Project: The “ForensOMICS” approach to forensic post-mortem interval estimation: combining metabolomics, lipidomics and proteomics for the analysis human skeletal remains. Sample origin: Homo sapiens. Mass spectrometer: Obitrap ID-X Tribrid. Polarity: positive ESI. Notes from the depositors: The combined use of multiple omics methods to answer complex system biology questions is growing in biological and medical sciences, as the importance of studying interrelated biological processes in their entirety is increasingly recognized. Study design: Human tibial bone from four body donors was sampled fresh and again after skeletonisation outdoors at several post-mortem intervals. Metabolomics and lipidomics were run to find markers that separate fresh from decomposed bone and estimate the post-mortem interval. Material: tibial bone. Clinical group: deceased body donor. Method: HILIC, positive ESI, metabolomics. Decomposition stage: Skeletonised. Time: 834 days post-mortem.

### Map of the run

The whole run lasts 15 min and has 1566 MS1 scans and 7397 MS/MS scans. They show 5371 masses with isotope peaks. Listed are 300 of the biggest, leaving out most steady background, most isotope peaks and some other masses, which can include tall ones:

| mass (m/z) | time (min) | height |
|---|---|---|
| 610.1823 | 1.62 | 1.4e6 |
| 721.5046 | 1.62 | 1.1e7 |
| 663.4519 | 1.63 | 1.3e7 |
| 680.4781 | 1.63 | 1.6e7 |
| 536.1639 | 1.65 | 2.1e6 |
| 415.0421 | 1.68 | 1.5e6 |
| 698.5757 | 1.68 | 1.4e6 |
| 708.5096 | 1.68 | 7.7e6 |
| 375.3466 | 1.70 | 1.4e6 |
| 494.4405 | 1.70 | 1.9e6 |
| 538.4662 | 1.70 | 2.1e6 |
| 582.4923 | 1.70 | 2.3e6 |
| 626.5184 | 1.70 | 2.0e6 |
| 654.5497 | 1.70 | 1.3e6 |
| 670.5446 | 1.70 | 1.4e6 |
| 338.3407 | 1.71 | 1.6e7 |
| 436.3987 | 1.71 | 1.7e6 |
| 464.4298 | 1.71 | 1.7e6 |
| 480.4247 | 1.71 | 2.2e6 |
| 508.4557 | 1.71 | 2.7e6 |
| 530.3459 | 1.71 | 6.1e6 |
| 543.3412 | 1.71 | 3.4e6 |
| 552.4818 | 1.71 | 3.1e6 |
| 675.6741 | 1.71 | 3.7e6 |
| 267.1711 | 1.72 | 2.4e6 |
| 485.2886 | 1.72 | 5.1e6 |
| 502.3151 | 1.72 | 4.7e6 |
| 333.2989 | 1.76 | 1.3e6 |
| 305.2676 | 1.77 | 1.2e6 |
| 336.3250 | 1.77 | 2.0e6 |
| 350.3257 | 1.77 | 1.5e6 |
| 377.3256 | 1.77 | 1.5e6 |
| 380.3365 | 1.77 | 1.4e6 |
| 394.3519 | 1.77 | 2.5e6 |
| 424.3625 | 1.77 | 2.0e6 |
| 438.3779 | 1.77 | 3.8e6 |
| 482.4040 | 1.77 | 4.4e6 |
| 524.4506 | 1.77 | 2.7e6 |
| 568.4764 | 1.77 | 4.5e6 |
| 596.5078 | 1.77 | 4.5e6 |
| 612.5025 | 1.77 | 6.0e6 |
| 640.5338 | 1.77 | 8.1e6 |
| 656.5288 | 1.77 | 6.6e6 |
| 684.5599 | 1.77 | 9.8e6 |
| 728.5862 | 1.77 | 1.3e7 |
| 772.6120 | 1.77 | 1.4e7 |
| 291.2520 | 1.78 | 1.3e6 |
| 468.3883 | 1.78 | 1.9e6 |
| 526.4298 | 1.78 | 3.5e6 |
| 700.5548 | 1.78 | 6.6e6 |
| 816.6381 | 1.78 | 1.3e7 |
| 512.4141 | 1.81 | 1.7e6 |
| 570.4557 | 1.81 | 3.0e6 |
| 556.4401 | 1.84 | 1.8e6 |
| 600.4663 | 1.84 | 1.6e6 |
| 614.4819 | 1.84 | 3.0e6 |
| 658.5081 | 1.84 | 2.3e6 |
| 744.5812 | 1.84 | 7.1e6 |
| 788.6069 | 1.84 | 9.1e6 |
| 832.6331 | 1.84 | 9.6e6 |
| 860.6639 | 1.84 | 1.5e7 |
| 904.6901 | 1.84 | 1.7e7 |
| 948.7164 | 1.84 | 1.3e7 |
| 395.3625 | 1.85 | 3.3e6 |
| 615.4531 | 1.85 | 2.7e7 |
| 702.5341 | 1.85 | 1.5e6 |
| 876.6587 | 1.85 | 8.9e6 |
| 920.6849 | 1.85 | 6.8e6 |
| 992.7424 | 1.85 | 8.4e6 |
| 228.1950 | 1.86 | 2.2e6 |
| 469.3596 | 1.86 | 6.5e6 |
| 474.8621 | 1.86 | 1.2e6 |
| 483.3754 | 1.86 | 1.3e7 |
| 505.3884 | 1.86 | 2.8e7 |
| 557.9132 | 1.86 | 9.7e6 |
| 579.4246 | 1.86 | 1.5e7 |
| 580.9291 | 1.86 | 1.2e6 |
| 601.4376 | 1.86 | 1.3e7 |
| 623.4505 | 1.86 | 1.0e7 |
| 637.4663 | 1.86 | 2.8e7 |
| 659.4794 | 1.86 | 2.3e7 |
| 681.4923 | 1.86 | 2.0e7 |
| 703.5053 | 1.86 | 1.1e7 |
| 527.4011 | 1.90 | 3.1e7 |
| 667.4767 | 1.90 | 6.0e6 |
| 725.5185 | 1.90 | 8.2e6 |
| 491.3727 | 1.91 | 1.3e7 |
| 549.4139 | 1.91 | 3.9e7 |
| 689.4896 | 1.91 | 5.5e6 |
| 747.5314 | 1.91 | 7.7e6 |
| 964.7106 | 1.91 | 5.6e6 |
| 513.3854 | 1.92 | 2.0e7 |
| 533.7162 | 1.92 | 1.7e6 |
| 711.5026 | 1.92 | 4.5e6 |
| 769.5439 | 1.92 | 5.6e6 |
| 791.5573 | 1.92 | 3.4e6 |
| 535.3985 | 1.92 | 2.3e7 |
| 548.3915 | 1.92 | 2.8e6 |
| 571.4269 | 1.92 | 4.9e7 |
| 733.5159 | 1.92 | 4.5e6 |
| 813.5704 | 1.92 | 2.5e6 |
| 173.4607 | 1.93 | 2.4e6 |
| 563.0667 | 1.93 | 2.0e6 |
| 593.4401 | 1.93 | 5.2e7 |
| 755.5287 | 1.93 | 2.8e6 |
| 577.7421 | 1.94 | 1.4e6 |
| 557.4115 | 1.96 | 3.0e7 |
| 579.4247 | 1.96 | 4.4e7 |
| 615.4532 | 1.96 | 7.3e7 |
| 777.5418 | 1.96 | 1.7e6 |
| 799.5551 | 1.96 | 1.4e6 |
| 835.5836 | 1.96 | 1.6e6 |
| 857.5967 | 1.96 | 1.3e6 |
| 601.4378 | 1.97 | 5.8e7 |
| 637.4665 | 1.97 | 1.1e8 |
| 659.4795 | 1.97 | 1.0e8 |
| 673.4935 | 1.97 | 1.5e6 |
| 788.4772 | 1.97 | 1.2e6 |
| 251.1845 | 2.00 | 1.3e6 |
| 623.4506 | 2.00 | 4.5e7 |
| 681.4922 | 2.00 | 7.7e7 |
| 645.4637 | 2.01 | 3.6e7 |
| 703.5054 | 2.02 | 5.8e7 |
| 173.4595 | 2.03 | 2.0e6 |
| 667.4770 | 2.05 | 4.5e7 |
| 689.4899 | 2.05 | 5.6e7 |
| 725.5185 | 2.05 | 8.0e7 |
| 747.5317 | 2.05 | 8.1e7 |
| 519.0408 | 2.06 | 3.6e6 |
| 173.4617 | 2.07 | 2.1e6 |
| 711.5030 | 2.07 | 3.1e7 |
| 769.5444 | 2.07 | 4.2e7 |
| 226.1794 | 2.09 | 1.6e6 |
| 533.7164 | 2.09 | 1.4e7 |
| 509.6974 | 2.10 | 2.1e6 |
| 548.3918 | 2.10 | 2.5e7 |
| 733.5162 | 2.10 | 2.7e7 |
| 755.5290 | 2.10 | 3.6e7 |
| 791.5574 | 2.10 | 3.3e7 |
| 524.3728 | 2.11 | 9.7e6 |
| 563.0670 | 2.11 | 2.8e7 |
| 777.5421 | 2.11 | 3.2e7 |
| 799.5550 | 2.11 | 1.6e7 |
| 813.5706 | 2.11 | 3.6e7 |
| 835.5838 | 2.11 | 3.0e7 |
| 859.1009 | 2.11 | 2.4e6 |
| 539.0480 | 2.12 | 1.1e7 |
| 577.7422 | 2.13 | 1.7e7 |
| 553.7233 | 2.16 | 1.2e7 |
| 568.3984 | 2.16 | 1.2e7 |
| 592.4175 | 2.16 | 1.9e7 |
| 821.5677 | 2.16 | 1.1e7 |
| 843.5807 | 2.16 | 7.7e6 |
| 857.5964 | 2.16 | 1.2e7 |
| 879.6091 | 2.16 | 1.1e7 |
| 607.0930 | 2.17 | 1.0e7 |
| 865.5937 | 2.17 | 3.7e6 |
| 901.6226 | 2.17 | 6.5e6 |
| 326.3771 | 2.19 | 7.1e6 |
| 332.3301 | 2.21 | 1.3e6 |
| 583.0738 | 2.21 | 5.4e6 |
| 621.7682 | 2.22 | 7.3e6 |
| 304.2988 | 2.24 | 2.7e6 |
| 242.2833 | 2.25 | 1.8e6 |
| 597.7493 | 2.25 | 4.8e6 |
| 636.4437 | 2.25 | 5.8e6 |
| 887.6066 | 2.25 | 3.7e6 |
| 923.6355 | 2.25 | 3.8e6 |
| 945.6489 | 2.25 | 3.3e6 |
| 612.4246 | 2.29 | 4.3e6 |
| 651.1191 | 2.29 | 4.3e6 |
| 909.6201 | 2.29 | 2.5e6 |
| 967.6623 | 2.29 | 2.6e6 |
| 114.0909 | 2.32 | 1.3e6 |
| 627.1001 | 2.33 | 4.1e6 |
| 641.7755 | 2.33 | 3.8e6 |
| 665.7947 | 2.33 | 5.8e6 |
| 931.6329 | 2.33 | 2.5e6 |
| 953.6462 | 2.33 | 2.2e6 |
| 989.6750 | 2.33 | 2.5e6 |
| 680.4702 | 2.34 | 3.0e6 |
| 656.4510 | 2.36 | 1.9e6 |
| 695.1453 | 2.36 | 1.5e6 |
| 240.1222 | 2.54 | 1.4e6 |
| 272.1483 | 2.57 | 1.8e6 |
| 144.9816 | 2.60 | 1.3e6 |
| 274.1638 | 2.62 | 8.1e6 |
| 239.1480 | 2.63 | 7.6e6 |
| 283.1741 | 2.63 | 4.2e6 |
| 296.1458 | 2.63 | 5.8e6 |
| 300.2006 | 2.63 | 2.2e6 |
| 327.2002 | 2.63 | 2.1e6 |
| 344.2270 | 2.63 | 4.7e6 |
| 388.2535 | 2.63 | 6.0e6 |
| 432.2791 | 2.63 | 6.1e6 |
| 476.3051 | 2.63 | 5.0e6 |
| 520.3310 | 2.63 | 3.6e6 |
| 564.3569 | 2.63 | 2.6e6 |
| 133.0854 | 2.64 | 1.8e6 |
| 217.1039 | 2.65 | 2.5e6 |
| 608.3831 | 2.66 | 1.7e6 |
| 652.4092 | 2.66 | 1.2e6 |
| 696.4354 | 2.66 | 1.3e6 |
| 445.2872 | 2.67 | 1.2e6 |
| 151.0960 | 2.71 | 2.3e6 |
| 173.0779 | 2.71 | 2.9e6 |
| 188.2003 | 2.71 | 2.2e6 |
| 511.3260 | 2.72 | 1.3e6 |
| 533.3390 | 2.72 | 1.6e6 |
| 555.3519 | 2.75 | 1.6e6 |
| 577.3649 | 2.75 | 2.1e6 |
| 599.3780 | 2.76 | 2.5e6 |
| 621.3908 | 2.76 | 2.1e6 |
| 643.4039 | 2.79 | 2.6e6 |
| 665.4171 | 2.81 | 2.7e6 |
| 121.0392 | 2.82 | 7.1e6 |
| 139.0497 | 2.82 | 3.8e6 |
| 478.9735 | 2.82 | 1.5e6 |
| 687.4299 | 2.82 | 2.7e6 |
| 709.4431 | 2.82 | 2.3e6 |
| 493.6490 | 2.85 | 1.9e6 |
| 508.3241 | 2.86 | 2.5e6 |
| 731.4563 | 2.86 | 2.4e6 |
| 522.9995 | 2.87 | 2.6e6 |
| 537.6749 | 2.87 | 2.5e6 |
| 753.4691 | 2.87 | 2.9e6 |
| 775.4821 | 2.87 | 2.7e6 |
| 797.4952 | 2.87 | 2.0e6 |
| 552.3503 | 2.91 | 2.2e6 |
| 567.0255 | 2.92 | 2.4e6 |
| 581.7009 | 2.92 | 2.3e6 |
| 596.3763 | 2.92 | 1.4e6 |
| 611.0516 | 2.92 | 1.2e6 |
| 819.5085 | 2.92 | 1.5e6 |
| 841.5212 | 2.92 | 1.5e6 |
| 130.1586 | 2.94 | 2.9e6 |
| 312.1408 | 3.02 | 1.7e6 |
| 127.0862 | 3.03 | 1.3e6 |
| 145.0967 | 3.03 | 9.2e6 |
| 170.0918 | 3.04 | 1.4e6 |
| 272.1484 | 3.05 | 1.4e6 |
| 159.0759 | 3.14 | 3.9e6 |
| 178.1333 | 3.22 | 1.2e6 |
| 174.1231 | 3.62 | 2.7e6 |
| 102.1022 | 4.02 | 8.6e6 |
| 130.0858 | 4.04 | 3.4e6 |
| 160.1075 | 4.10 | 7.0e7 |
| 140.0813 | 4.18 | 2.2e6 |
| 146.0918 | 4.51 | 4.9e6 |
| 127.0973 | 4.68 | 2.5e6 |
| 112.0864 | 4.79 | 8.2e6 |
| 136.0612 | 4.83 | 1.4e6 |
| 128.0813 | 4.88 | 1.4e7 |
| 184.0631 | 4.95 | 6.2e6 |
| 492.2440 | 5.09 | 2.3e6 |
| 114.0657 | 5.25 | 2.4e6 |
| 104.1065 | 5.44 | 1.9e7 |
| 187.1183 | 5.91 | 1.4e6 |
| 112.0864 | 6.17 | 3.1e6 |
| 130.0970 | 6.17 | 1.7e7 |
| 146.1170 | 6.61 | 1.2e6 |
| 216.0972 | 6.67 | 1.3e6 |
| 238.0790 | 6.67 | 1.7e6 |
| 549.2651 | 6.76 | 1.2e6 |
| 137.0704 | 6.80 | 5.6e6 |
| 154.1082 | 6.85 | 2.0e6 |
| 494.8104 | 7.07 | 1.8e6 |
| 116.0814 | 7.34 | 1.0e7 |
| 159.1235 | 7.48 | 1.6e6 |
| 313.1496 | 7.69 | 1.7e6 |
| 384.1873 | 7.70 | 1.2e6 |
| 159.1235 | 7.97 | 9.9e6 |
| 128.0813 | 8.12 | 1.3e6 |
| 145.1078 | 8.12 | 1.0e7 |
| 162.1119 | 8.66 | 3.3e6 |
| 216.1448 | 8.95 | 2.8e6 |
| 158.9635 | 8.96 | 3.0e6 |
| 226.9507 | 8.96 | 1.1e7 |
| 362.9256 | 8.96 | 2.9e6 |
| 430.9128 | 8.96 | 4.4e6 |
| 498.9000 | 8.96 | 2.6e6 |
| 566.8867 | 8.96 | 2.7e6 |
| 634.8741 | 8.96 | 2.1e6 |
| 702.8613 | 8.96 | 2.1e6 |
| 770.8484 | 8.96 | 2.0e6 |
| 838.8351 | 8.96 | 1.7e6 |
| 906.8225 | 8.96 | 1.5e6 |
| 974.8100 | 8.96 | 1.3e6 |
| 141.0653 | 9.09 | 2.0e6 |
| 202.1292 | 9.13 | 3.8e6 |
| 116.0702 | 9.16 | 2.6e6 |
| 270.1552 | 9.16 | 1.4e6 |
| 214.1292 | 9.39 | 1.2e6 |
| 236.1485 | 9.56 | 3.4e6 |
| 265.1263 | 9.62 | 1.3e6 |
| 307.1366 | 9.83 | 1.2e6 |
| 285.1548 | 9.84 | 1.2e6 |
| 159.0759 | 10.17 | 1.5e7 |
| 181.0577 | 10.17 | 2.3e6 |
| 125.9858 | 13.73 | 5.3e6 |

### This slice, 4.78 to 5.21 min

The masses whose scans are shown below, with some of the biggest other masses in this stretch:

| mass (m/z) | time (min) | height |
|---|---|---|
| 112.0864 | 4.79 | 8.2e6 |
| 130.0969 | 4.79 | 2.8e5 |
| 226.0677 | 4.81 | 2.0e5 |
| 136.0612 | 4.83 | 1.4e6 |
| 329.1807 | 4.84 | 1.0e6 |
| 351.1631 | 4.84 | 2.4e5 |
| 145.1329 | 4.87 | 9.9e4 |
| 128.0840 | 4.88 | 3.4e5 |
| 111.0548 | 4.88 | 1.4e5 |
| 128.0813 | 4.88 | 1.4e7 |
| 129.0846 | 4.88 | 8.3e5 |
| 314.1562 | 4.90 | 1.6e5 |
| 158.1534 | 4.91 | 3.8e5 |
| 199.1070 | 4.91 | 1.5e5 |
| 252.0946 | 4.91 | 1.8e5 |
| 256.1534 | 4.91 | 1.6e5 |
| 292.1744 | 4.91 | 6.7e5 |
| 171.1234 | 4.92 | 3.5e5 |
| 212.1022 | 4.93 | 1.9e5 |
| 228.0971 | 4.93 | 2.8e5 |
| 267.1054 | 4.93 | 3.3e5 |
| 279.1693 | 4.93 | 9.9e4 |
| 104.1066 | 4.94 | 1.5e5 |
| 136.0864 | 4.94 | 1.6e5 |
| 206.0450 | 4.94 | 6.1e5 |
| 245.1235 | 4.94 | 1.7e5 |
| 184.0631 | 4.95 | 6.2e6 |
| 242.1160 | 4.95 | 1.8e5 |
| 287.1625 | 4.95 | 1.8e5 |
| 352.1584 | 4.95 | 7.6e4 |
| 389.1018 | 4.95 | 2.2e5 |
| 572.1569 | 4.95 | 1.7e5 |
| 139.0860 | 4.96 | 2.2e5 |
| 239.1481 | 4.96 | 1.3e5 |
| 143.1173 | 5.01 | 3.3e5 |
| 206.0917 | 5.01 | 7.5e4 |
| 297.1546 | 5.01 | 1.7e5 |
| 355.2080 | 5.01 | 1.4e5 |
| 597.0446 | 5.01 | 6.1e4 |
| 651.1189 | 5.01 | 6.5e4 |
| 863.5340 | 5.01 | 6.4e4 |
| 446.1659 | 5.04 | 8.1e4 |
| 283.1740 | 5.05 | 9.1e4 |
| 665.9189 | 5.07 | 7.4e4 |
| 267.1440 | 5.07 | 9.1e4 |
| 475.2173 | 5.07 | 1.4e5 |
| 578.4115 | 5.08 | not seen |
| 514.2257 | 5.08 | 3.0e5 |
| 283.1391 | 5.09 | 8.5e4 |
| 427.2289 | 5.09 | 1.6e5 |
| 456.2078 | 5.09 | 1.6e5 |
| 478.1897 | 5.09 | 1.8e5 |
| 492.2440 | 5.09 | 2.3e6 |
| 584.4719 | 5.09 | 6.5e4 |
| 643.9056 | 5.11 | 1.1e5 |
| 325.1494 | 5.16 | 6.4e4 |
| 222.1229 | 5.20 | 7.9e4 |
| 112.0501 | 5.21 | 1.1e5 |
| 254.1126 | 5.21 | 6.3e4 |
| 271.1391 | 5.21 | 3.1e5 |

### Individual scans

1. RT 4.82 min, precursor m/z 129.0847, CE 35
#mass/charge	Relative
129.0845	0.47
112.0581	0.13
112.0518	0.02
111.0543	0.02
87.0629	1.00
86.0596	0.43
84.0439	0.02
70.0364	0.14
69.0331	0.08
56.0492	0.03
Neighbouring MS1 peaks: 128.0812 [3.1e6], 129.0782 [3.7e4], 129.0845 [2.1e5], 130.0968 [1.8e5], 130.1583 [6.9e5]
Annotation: The ion is C5H10N3O+. The selected precursor is its M+1 isotope peak.

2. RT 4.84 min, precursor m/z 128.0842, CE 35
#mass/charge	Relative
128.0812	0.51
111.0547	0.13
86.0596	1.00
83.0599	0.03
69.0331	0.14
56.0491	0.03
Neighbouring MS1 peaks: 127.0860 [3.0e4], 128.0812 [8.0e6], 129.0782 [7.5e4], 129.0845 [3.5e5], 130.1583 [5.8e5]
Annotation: Likely formula C5H9N3O ([M+H]+, ion C5H10N3O+). Confidence 0.90.
Assigned peaks:
  m/z 69.0331 C4H5O+
  m/z 86.0596 C4H8NO+
  m/z 111.0547 C5H7N2O+
  m/z 128.0812 precursor
Candidates for C5H11N3O2 [M+H-H2O]+, with the chance of each:
  4-guanidinobutanoic acid, NC(N)=NCCCC(=O)O: 0.11
  something else: 0.89

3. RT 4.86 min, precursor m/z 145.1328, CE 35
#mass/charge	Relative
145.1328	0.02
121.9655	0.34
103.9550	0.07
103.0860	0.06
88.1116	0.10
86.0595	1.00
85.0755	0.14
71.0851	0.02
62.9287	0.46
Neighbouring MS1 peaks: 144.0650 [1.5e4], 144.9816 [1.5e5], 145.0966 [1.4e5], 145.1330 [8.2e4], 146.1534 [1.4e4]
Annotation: Likely formula C7H16N2O ([M+H]+, ion C7H17N2O+). Confidence 0.94.
Assigned peaks:
  m/z 85.0755 C4H9N2+
  m/z 86.0595 C4H8NO+
  m/z 88.1116 C5H14N+
  m/z 103.0860 C4H11N2O+
  m/z 145.1328 precursor

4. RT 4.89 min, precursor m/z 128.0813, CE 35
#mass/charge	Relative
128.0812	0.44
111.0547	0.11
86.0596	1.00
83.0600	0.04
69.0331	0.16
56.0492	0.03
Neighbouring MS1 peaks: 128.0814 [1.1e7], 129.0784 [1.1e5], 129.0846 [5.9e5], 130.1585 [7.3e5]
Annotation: The ion is C5H10N3O+. Confidence 1.00.
Assigned peaks:
  m/z 69.0331 C4H5O+
  m/z 86.0596 C4H8NO+
  m/z 111.0547 C5H7N2O+
  m/z 128.0812 precursor
Candidates, with the chance of each:
  4-guanidinobutanoic acid, NC(N)=NCCCC(=O)O as [M+H-H2O]+: 0.07
  NC1=NCCCC(=O)N1 as [M+H]+ (in silico): 0.04
  something else: 0.89

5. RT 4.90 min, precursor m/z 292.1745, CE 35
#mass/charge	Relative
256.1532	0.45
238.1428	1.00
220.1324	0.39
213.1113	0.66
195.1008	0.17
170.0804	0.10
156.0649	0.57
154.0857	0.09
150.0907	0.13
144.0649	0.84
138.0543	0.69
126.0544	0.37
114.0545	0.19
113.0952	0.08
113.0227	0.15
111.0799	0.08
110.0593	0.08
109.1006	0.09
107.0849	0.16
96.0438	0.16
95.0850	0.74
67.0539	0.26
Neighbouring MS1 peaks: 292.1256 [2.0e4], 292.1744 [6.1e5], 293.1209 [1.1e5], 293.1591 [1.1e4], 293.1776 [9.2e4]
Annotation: Likely formula C13H25NO6 ([M+H]+, ion C13H26NO6+). Confidence 0.82. Likely class: Organooxygen compounds.
Assigned peaks:
  m/z 67.0539 C5H7+
  m/z 95.0850 C7H11+
  m/z 96.0438 C5H6NO+
  m/z 107.0849 C8H11+
  m/z 109.1006 C8H13+
  m/z 110.0593 C6H8NO+
  m/z 111.0799 C7H11O+
  m/z 113.0227 C5H5O3+
  m/z 113.0952 C7H13O+
  m/z 114.0545 C5H8NO2+
  m/z 126.0544 C6H8NO2+
  m/z 138.0543 C7H8NO2+
  m/z 144.0649 C6H10NO3+
  m/z 150.0907 C9H12NO+
  m/z 154.0857 C8H12NO2+
  m/z 156.0649 C7H10NO3+
  m/z 195.1008 C11H15O3+
  m/z 213.1113 C11H17O4+
  m/z 220.1324 C13H18NO2+
  m/z 238.1428 C13H20NO3+
  m/z 256.1532 C13H22NO4+

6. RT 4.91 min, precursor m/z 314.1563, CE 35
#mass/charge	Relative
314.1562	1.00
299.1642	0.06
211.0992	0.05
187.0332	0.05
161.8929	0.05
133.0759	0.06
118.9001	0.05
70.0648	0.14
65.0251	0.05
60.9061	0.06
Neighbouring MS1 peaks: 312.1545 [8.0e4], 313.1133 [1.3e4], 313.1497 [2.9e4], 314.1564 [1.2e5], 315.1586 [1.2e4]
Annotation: Comes out with scan 5, and the two masses fit one molecule, C13H25NO6, as [M+H]+ there and [M+Na]+ here. That would make the ion C13H25NNaO6+.

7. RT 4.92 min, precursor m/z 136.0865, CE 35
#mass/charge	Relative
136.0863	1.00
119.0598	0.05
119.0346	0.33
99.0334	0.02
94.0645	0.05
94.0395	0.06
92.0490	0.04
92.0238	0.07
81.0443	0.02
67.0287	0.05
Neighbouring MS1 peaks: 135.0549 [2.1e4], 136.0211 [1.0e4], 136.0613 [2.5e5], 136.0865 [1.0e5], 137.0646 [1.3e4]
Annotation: Likely formula C7H9N3 ([M+H]+, ion C7H10N3+). The spectrum may be mixed.

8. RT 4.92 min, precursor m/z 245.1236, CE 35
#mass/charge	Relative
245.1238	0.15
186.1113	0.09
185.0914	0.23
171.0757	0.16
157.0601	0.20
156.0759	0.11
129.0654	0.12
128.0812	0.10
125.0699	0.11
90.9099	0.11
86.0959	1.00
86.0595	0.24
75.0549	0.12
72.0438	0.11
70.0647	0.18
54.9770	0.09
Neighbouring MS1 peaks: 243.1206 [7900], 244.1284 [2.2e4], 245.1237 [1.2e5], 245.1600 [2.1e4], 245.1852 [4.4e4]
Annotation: Likely formula C9H16N4O4 ([M+H]+, ion C9H17N4O4+). Confidence 0.86.
Assigned peaks:
  m/z 70.0647 C4H8N+
  m/z 72.0438 C3H6NO+
  m/z 75.0549 C2H7N2O+
  m/z 86.0595 C4H8NO+
  m/z 86.0959 C5H12N+
  m/z 125.0699 C6H9N2O+
  m/z 128.0812 C5H10N3O+
  m/z 129.0654 C5H9N2O2+
  m/z 156.0759 C6H10N3O2+
  m/z 157.0601 C6H9N2O3+
  m/z 171.0757 C7H11N2O3+
  m/z 185.0914 C8H13N2O3+
  m/z 245.1238 precursor

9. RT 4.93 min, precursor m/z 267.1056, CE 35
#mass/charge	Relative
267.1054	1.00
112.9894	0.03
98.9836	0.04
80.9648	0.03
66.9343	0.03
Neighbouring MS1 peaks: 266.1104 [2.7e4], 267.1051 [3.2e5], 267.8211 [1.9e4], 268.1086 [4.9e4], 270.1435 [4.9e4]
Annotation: Appears at about the same time as scan 8, and the two masses fit one molecule, C9H16N4O4, as [M+H]+ there and [M+Na]+ here. So this ion is probably C9H16N4NaO4+.

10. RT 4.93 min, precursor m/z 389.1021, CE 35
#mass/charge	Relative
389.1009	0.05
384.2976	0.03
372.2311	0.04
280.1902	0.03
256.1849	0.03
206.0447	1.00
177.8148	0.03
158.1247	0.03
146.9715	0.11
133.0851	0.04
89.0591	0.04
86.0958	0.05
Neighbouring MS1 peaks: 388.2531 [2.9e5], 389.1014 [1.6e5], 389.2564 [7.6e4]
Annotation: [2M+Na]+ of C5H13NO4S; best candidate, uncertain: choline sulfate, C[N+](C)(C)CCOS(=O)(=O)[O-]. This ion alone may not settle the call. Confidence 0.62.
Assigned peaks:
  m/z 86.0958 C5H12N+
  m/z 89.0591 C4H9O2+
  m/z 133.0851 C6H13O3+
  m/z 389.1009 precursor

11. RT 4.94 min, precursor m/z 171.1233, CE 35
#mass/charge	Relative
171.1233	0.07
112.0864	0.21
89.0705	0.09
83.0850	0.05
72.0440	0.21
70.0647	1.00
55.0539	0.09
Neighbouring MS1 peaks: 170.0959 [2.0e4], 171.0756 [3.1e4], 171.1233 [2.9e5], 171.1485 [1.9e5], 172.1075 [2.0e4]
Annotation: Likely formula C7H14N4O ([M+H]+, ion C7H15N4O+). Confidence 0.76.
Assigned peaks:
  m/z 55.0539 C4H7+
  m/z 70.0647 C4H8N+
  m/z 72.0440 C3H6NO+
  m/z 89.0705 C3H9N2O+
  m/z 112.0864 C5H10N3+
  m/z 171.1233 precursor
Candidates for C7H14N4O [M+H]+, with the chance of each:
  CC(=O)NC1CCCN1C(=N)N (in silico): 0.14
  CC(=O)NCCC1CN=C(N)N1: 0.06
  CNC(=O)C1CCCN1C(=N)N (in silico): 0.03
  N=C(N)N1CCCC1CC(N)=O (in silico): 0.03
  something else: 0.74

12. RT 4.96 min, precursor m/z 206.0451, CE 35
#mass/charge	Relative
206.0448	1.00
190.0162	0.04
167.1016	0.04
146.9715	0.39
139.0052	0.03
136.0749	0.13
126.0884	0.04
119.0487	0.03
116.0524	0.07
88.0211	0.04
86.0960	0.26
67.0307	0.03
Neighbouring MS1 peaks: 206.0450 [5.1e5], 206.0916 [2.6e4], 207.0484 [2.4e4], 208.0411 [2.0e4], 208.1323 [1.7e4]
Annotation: Elutes with scan 10, and the two masses fit one molecule, C5H13NO4S, as [2M+Na]+ there and [M+Na]+ here. Likely choline sulfate, C[N+](C)(C)CCOS(=O)(=O)[O-] (C5H13NO4S, [M+Na]+). Confidence 0.77.
Assigned peaks:
  m/z 86.0960 C5H12N+
  m/z 88.0211 C3H6NS+
  m/z 126.0884 C5H13NNaO+ (*OCC[N+](C)(C)C)
  m/z 139.0052 C3H7O4S+
  m/z 146.9715 C2H4NaO4S+
  m/z 206.0448 precursor
Candidates for C5H13NO4S [M+Na]+, with the chance of each:
  choline sulfate, C[N+](C)(C)CCOS(=O)(=O)[O-]: 0.77
  something else: 0.23

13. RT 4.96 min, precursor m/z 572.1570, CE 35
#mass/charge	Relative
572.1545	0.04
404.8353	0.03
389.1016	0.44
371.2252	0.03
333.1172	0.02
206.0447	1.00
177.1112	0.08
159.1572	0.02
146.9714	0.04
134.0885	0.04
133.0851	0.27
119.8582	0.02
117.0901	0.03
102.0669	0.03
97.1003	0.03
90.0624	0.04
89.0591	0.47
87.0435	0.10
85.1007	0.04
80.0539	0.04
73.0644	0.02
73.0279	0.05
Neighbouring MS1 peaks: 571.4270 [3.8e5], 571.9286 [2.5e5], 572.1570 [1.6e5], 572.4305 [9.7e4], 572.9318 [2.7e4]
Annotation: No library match. No confident formula. The spectrum may be mixed.

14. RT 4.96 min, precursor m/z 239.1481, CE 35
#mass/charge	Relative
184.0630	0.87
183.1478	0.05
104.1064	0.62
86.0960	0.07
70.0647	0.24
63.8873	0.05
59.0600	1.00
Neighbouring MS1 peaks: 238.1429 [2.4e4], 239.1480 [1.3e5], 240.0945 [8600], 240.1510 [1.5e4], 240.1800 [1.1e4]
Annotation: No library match. No confident formula.

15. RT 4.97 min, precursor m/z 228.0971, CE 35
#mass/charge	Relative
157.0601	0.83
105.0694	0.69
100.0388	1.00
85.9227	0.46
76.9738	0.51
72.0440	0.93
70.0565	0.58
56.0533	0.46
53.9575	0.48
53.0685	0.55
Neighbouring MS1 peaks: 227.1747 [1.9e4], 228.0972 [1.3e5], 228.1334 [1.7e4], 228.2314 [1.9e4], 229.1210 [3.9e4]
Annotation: Best ion formula, uncertain: C9H14N3O4+. Confidence 0.85.
Assigned peaks:
  m/z 72.0440 C3H6NO+
  m/z 100.0388 C4H6NO2+
  m/z 105.0694 C8H9+
  m/z 157.0601 C6H9N2O3+

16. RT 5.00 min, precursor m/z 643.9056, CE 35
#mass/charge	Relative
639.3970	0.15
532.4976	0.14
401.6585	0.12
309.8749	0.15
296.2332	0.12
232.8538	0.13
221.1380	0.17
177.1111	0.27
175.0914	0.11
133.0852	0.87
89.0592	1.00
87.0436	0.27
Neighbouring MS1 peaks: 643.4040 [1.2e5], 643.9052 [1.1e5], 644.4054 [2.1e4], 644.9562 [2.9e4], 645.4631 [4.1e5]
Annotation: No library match. No confident formula. The spectrum may be mixed.

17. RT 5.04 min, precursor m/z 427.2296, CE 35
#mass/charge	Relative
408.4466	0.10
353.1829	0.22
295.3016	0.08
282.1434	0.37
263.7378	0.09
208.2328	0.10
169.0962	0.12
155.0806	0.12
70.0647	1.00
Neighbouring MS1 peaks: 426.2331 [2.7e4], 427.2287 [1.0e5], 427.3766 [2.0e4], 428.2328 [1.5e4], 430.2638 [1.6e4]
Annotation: Likely formula C18H30N6O6 ([M+H]+, ion C18H31N6O6+). Confidence 0.73.
Assigned peaks:
  m/z 70.0647 C4H8N+
  m/z 155.0806 C7H11N2O2+
  m/z 169.0962 C8H13N2O2+
  m/z 282.1434 C13H20N3O4+
Candidates for C18H30N6O6 [M+H]+, with the chance of each:
  CC(NC(=O)C1CCCN1C(=O)C1CCCN1C(=O)C(N)CO)C(=O)NCC(N)=O (in silico): 0.13
  something else: 0.87

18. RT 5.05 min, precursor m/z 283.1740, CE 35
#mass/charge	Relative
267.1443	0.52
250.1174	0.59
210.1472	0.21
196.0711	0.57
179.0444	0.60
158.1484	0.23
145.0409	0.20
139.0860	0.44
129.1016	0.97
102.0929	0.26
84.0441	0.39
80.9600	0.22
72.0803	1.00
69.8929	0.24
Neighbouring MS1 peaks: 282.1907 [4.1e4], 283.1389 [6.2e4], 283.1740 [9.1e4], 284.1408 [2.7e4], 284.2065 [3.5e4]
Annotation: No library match. No confident formula.

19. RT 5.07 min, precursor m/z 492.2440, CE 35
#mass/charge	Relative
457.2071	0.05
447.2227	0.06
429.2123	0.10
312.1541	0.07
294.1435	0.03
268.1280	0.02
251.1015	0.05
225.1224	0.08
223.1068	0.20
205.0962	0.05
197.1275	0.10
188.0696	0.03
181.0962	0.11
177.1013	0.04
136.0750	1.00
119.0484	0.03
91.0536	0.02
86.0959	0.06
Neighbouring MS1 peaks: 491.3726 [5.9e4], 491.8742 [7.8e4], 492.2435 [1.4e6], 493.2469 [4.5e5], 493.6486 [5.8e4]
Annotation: Likely formula C23H33N5O7 ([M+H]+, ion C23H34N5O7+). Confidence 0.90.
Assigned peaks:
  m/z 86.0959 C5H12N+
  m/z 136.0750 C8H10NO+
  m/z 181.0962 C9H13N2O2+
  m/z 197.1275 C10H17N2O2+
  m/z 205.0962 C11H13N2O2+
  m/z 223.1068 C11H15N2O3+
  m/z 225.1224 C11H17N2O3+
  m/z 251.1015 C12H15N2O4+
  m/z 312.1541 C14H22N3O5+
  m/z 429.2123 C22H29N4O5+
  m/z 447.2227 C22H31N4O6+
  m/z 457.2071 C23H29N4O6+
Candidates for C23H33N5O7 [M+H]+, with the chance of each:
  CC(C)CC(NC(=O)C1CCC(=O)N1)C(=O)NC(CO)C(=O)NC(Cc1ccc(O)cc1)C(N)=O (in silico): 0.14
  something else: 0.86

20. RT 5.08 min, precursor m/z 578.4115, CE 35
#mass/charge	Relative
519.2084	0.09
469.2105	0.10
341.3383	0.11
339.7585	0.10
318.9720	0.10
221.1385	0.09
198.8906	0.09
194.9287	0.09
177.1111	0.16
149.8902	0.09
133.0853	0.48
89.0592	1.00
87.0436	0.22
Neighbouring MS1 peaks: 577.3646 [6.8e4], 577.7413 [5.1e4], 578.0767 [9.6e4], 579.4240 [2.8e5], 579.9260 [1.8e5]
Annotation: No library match. No confident formula.

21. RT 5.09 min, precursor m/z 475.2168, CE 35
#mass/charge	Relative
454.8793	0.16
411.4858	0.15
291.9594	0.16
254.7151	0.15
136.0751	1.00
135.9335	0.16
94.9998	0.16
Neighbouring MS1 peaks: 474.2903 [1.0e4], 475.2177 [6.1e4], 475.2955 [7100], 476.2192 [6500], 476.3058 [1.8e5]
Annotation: Best ion formula, uncertain: C23H31N4O7+. This scan alone may not settle the call. Confidence 0.76.
Assigned peaks:
  m/z 94.9998 C4HNO2+•
  m/z 136.0751 C8H10NO+

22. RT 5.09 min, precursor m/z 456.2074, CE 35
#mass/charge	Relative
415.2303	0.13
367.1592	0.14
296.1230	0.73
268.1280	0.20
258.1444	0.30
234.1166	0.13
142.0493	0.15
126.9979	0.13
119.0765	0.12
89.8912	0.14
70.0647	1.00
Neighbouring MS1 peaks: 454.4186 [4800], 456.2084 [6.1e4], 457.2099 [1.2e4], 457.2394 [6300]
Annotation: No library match. No confident formula.

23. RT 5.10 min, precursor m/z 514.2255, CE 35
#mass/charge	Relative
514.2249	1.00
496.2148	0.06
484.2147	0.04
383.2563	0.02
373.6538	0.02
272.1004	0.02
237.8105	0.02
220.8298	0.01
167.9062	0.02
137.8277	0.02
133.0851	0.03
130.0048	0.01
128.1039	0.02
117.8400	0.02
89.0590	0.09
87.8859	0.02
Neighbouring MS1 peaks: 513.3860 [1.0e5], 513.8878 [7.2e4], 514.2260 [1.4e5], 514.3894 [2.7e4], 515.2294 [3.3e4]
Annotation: Elutes with scan 19, and together they fit one molecule, C23H33N5O7, as [M+H]+ there and [M+Na]+ here. The ion is then C23H33N5NaO7+.
Assigned peaks:
  m/z 89.0590 C4H9O2+
  m/z 133.0851 C6H13O3+
  m/z 272.1004 C14H17NaO4+•
  m/z 484.2147 C22H31N5NaO6+
  m/z 496.2148 C23H31N5NaO6+
  m/z 514.2249 precursor

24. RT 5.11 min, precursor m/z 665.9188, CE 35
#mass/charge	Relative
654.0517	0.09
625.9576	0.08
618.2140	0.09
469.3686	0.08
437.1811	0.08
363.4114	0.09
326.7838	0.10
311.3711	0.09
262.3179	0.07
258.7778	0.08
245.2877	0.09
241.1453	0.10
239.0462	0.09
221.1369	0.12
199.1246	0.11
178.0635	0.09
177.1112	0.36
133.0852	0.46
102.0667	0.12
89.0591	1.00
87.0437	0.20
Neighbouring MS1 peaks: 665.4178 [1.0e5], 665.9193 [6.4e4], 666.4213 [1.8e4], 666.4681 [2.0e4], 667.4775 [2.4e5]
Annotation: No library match. No confident formula. The spectrum may be mixed.

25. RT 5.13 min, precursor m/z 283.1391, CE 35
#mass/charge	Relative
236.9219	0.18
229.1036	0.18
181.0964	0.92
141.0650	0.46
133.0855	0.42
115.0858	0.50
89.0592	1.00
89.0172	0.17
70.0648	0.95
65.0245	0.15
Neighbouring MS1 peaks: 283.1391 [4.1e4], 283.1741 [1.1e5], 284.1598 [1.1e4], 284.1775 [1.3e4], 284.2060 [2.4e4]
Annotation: Best ion formula, uncertain: C12H19N4O4+. Confidence 0.61. The spectrum may be mixed.
Assigned peaks:
  m/z 70.0648 C4H8N+
  m/z 89.0592 C4H9O2+
  m/z 115.0858 C5H11N2O+
  m/z 133.0855 C6H13O3+
  m/z 141.0650 C6H9N2O2+
  m/z 181.0964 C9H13N2O2+
  m/z 229.1036 C9H15N3O4+•

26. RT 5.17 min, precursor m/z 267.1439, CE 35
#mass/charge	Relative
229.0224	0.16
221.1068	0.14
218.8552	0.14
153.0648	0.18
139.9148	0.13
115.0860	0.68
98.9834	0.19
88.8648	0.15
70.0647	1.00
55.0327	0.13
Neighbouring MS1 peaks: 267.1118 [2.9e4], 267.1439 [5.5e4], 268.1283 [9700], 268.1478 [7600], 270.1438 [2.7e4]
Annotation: Best ion formula, uncertain: C12H19N4O3+. This scan alone may not settle the call. Confidence 0.72.
Assigned peaks:
  m/z 70.0647 C4H8N+
  m/z 115.0860 C5H11N2O+
  m/z 153.0648 C7H9N2O2+

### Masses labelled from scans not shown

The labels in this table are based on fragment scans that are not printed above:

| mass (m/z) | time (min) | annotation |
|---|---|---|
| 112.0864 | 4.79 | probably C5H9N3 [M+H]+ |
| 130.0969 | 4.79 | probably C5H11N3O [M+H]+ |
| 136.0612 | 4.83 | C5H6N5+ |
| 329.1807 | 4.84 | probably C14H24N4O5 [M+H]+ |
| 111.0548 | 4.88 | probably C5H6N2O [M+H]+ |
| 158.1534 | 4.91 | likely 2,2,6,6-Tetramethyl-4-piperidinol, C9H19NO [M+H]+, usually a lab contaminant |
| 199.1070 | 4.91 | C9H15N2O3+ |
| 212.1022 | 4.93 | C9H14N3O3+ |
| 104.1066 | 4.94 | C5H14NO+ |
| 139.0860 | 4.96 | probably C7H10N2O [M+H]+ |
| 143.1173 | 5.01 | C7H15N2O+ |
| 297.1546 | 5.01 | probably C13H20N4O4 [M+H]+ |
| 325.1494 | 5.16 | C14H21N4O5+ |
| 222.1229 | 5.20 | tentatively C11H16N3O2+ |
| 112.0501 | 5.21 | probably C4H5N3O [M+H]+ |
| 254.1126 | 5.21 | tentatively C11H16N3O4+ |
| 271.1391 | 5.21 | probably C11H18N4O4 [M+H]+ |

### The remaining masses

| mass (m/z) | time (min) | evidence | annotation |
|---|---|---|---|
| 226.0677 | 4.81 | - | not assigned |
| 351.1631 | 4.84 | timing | probably [M+Na]+ of the molecule that gives 329.1807 (C14H24N4O5) |
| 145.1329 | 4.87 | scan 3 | probably C7H16N2O [M+H]+ |
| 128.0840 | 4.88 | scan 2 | probably C5H9N3O [M+H]+ |
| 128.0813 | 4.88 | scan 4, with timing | probably [M+NH4]+ of the molecule that gives 111.0548 (C5H6N2O) |
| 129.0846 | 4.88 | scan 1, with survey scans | probably an isotope peak of 128.0813 |
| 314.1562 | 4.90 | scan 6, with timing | probably [M+Na]+ of the molecule that gives 292.1744 (C13H25NO6) |
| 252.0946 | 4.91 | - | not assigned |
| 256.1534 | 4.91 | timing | probably [M+H-2H2O]+ of the molecule that gives 292.1744 (C13H25NO6) |
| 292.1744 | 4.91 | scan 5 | probably C13H25NO6 [M+H]+ |
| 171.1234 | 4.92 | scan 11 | probably C7H14N4O [M+H]+ |
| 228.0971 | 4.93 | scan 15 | tentatively C9H14N3O4+ |
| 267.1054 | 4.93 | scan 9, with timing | probably [M+Na]+ of the molecule that gives 245.1235 (C9H16N4O4) |
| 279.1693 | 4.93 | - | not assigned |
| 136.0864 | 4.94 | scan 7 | probably C7H9N3 [M+H]+ (the spectrum may be mixed) |
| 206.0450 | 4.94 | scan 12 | likely choline sulfate, C5H13NO4S [M+Na]+ |
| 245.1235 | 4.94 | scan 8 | probably C9H16N4O4 [M+H]+ |
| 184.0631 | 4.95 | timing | probably [M+H]+ of the molecule that gives 206.0450 (likely choline sulfate) |
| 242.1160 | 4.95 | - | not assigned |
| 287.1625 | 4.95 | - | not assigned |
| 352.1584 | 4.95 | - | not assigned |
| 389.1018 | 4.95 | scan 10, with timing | probably [2M+Na]+ of the molecule that gives 206.0450 (likely choline sulfate) |
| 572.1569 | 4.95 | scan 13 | not assigned |
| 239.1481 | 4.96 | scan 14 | not assigned |
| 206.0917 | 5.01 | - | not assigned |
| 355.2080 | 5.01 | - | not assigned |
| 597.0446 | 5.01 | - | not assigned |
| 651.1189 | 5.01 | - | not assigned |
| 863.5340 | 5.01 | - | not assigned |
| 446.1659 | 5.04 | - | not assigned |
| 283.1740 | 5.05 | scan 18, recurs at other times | not assigned (perhaps background, or a peak's tail) |
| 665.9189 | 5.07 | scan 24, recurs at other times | not assigned (perhaps background, or a peak's tail) |
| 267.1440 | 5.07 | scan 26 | tentatively C12H19N4O3+ |
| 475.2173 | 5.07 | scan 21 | tentatively C23H31N4O7+ |
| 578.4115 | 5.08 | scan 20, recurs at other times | not assigned (perhaps background, or a peak's tail) |
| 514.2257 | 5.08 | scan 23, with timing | probably [M+Na]+ of the molecule that gives 492.2440 (C23H33N5O7) |
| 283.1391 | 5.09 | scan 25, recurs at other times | tentatively C12H19N4O4+ (the spectrum may be mixed) (perhaps background, or a peak's tail) |
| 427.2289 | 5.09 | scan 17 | probably C18H30N6O6 [M+H]+ |
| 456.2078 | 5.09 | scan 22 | not assigned |
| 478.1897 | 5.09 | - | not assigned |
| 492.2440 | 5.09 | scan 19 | probably C23H33N5O7 [M+H]+ |
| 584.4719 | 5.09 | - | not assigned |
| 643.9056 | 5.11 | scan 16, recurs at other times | not assigned (perhaps background, or a peak's tail) |

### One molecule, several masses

- At 4.84 min, 2 masses probably come from one molecule, C14H24N4O5: 329.1807 [M+H]+ and 351.1631 [M+Na]+.
- At 4.88 min, 2 masses probably come from one molecule, C5H6N2O: 111.0548 [M+H]+ and 128.0813 [M+NH4]+.
- At 4.91 min, 3 masses probably come from one molecule, C13H25NO6: 292.1744 [M+H]+, 314.1562 [M+Na]+ and 256.1534 [M+H-2H2O]+.
- At 4.94 min, 3 masses probably come from one molecule, likely choline sulfate (C5H13NO4S): 206.0450 [M+Na]+, 184.0631 [M+H]+ and 389.1018 [2M+Na]+.
- At 4.94 min, 2 masses probably come from one molecule, C9H16N4O4: 245.1235 [M+H]+ and 267.1054 [M+Na]+.
- At 5.09 min, 2 masses probably come from one molecule, C23H33N5O7: 492.2440 [M+H]+ and 514.2257 [M+Na]+.